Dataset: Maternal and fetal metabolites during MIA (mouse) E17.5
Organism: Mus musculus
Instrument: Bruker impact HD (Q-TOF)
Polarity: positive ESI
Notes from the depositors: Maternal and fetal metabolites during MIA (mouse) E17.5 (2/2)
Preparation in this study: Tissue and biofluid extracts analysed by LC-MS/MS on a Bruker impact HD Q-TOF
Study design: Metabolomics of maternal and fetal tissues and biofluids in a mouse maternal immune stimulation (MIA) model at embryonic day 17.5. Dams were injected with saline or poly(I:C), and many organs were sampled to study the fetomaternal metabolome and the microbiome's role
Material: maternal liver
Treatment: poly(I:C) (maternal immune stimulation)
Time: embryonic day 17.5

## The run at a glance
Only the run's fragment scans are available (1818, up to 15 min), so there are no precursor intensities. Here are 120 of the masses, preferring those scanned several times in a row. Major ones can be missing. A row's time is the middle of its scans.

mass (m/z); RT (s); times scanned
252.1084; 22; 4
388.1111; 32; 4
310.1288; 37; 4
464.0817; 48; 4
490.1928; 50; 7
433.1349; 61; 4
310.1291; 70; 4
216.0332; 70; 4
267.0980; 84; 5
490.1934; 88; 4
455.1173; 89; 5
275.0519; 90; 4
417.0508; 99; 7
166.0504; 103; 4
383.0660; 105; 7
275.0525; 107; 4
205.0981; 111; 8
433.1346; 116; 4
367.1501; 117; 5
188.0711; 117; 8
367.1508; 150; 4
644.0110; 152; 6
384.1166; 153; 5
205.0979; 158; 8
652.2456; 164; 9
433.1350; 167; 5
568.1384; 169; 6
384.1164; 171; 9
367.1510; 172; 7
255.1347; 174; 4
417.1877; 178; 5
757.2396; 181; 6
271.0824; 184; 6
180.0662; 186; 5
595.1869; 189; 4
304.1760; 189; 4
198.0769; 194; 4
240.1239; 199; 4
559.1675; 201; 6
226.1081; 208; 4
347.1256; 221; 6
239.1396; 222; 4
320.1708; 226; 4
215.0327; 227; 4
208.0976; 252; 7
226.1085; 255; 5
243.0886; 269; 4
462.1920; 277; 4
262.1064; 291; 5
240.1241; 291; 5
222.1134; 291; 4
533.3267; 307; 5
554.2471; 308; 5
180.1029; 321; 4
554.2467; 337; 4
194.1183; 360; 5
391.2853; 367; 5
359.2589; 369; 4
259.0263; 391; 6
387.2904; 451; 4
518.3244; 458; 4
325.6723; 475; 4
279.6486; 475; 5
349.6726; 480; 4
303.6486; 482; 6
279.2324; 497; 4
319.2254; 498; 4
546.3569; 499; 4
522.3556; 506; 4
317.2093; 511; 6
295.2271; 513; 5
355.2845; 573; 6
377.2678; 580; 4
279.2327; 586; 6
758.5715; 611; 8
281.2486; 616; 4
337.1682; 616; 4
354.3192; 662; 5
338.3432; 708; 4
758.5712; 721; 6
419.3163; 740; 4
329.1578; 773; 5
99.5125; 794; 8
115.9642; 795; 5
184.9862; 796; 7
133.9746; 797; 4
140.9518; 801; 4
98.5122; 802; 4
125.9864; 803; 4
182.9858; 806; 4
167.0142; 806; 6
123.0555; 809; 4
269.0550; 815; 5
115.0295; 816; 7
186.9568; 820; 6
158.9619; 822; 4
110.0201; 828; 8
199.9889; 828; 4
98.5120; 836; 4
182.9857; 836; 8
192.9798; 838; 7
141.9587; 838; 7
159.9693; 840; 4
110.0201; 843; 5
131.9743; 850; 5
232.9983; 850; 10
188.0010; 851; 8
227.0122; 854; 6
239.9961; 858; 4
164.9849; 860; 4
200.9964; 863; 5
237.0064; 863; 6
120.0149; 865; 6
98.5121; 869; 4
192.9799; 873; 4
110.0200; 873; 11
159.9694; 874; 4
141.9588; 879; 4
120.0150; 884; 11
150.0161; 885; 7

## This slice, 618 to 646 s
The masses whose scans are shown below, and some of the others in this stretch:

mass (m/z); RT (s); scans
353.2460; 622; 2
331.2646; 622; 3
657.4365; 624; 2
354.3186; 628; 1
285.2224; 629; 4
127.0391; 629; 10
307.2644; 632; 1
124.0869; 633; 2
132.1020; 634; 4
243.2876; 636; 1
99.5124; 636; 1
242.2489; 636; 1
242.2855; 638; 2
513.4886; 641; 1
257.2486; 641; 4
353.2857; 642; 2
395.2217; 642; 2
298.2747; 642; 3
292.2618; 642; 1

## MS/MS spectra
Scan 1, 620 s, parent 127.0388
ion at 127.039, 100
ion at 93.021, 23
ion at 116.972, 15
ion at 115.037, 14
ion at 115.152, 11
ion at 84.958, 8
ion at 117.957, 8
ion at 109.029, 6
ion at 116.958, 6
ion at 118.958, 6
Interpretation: Neutral losses: H2O to 109.029. Ion formula probably C6H7O3+.

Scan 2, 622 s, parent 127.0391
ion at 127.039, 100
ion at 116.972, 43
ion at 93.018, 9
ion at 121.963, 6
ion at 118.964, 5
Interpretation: Ion formula probably C6H7O3+.

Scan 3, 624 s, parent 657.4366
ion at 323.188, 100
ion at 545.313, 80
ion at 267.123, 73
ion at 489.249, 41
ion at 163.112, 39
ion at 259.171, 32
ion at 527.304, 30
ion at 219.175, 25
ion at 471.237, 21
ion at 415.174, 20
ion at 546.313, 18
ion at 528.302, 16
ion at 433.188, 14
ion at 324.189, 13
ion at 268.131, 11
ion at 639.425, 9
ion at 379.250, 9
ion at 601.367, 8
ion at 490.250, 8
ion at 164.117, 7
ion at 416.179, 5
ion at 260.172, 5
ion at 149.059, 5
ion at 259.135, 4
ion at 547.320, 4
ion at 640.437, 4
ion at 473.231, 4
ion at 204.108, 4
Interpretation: Fragment formulas: 545.313 C31H45O8+, 323.188 C18H27O5+, 267.123 C14H19O5+. [M+H]+ of C39H60O8; a weak lead is CC(C)(C)c1cc(CCC(=O)OCC(CO)(CO)COC(=O)CCc2cc(C(C)(C)C)c(O)c(C(C)(C)C)c2)cc(C(C)(C)C)c1O or something close to it. (p = 0.52). Likely class: Benzene and substituted derivatives.
Ranked candidates for C39H60O8 [M+H]+:
- 0.35 CC(C)(C)c1cc(CCC(=O)OCC(CO)(CO)COC(=O)CCc2cc(C(C)(C)C)c(O)c(C(C)(C)C)c2)cc(C(C)(C)C)c1O
- 0.04 CC(C)(C)c1cc(CCC(=O)OCC(C)(COC(=O)CCc2cc(C(C)(C)C)c(O)c(C(C)(C)C)c2)C(O)O)cc(C(C)(C)C)c1O
- 0.61 not listed

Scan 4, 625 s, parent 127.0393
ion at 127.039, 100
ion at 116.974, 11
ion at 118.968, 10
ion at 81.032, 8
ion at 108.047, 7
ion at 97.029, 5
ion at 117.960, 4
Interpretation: Neutral losses: CH2O to 97.029. Peaks explained: 97.029 C5H5O2+, 81.032 C5H5O+. Ion formula probably C6H7O3+.

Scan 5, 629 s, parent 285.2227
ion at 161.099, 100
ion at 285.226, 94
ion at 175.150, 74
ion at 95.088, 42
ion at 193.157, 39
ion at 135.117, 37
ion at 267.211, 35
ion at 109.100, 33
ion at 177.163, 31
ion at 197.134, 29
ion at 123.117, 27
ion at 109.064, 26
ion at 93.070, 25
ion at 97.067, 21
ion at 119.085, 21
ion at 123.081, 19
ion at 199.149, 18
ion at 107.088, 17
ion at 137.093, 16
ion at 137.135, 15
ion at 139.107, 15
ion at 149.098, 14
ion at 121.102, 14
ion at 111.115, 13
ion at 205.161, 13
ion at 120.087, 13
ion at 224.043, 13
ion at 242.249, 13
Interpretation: By mass alone: 121.102 C9H13+.

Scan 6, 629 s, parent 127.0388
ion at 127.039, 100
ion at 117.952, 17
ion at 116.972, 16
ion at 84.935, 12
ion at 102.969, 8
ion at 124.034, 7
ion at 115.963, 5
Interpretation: Ion formula probably C6H7O3+. A better scan would help confirm this.

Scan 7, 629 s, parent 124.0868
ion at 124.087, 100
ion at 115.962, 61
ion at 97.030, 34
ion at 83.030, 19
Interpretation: Ion C6H10N3+, likely [M+H]+ of C6H9N3; structure open.

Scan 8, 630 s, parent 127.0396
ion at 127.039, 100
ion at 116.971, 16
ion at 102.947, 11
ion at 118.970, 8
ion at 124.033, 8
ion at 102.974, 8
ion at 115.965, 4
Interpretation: Ion formula probably C6H7O3+. A better scan would help confirm this.

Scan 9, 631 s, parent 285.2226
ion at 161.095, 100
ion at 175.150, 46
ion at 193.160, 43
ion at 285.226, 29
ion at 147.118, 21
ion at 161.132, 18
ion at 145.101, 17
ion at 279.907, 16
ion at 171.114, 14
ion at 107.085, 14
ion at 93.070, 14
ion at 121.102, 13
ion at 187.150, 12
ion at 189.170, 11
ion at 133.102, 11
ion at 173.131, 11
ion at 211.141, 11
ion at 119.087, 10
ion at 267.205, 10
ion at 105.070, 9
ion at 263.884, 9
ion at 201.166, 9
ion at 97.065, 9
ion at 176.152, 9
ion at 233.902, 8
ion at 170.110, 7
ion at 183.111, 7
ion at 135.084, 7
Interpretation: Fragments: 193.160 C13H21O+, 161.132 C12H17+, 161.095 C11H13O+, 147.118 C11H15+, 145.101 C11H13+, 107.085 C8H11+. Ion formula probably C20H29O+. (p = 0.86)

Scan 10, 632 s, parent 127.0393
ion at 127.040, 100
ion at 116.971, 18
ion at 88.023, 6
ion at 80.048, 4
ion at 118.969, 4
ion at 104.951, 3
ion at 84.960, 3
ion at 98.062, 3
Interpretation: Reads as inorganic or metal-containing ion. (p = 0.80)

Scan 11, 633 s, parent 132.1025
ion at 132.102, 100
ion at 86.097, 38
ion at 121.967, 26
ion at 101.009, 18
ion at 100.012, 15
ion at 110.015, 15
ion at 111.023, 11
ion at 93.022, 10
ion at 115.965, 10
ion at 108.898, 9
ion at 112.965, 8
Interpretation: Neutral losses: CH2O2 to 86.097. Ion C6H14NO2+, likely [M+H]+ of C6H13NO2; structure open.

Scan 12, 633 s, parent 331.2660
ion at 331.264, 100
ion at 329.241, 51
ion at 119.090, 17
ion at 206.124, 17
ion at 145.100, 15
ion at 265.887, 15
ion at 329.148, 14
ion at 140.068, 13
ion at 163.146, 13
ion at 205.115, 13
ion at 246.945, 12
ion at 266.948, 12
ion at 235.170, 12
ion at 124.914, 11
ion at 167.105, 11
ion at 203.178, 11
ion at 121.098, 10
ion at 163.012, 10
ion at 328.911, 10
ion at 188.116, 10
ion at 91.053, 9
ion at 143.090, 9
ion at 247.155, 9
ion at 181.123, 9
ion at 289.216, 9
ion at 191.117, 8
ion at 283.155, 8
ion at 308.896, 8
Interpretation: The ion is C22H35O2+. A better scan would help confirm this. Some main peaks are unassigned, so the spectrum may be mixed.

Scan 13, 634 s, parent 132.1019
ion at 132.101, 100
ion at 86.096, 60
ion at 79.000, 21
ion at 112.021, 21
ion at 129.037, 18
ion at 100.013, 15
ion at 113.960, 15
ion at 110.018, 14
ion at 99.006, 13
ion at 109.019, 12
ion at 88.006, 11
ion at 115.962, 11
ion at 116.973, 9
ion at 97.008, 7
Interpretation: Neutral losses: CH2O2 to 86.096. Ion C6H14NO2+, likely [M+H]+ of C6H13NO2; structure open.

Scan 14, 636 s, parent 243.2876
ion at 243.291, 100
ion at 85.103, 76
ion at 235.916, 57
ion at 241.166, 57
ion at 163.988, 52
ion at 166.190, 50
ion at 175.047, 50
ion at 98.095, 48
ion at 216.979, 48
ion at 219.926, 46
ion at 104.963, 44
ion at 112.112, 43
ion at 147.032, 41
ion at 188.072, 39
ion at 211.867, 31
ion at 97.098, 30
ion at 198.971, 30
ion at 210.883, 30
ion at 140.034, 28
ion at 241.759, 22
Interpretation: Ion formula probably C16H36N+. The selected precursor is its M+1 isotope peak.

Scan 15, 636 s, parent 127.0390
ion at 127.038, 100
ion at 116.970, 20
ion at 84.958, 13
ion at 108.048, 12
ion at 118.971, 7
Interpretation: Ion formula probably C6H7O3+. A better scan would help confirm this.

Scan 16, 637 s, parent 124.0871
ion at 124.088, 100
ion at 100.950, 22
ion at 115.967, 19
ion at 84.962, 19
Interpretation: Ion formula probably C6H10N3+.

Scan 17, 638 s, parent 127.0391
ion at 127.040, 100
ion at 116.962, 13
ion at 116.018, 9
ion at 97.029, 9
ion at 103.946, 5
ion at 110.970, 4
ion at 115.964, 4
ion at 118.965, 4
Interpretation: Neutral losses: CH2O to 97.029. Ion formula probably C6H7O3+.

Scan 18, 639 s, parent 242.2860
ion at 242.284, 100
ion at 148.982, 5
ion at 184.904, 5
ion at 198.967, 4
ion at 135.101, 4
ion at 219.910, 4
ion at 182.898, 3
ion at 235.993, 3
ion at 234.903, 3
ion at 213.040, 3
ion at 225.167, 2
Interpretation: Ion formula probably C16H36N+. A better scan would help confirm this.

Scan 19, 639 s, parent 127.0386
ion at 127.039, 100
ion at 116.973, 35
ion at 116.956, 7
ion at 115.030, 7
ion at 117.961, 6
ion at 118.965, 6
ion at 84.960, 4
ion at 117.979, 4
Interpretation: Reads as inorganic or metal-containing ion. (p = 0.80)

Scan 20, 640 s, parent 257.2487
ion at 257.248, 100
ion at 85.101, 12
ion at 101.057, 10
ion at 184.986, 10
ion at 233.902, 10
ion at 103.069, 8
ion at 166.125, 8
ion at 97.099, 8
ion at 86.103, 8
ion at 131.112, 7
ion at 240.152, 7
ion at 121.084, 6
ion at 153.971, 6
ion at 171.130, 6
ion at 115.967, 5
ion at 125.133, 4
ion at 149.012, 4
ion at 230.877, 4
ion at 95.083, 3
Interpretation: The ion is C16H33O2+. A better scan would help confirm this.

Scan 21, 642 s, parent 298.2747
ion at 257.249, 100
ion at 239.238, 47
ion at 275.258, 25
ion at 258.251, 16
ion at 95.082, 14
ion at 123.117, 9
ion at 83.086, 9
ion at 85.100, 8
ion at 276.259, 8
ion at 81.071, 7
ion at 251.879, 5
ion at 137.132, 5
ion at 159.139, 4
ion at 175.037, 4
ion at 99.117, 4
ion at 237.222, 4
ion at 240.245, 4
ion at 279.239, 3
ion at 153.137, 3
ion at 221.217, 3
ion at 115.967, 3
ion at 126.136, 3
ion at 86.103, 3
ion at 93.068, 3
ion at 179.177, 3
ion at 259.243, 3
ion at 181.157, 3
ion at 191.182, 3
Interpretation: Assigned product ions: 257.249 C16H33O2+, 239.238 C16H31O+, 123.117 C9H15+. The ion is C18H36NO2+. (p = 0.95)

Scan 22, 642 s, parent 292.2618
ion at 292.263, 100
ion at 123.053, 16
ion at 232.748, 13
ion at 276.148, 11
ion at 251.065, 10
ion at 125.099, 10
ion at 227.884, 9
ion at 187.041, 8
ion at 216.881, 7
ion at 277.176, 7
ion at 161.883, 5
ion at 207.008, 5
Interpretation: Ion formula probably C17H35NNaO+. Another ion of the same compound would help confirm this.

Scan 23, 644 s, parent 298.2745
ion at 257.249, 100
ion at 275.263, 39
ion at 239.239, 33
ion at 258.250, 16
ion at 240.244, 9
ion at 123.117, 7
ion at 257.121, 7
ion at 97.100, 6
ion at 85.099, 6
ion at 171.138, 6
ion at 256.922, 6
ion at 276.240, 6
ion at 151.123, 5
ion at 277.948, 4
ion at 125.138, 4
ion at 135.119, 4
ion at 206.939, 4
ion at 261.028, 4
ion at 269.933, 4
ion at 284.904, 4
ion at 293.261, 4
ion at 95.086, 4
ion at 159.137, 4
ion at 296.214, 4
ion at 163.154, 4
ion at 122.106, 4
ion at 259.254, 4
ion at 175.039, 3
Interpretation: The ion is C18H36NO2+. A better scan would help confirm this. (p = 0.97)

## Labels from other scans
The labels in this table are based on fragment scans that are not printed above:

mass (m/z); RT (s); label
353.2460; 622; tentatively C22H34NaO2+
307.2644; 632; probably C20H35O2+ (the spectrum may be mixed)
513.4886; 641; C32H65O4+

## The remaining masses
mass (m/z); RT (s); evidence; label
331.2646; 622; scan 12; probably C22H35O2+ (the spectrum may be mixed)
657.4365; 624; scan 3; tentatively CC(C)(C)c1cc(CCC(=O)OCC(CO)(CO)COC(=O)CCc2cc(C(C)(C)C)c(O)c(C(C)(C)C)c2)cc(C(C)(C)C)c1O or an isomer, C39H60O8 [M+H]+, usually a lab contaminant
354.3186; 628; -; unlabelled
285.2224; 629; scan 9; tentatively C20H29O+
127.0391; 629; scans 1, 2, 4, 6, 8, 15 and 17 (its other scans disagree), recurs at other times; tentatively C6H7O3+ (perhaps background, or a peak's tail)
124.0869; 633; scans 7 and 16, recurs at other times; probably C6H9N3 [M+H]+ (perhaps background, or a peak's tail)
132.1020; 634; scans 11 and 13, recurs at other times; probably C6H13NO2 [M+H]+ (perhaps background, or a peak's tail)
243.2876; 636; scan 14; perhaps an isotope peak of C16H36N+
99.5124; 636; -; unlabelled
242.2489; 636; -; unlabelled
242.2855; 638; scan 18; tentatively C16H36N+
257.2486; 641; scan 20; probably C16H33O2+
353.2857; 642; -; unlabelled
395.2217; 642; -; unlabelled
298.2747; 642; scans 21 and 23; C18H36NO2+
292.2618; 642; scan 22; tentatively C17H35NNaO+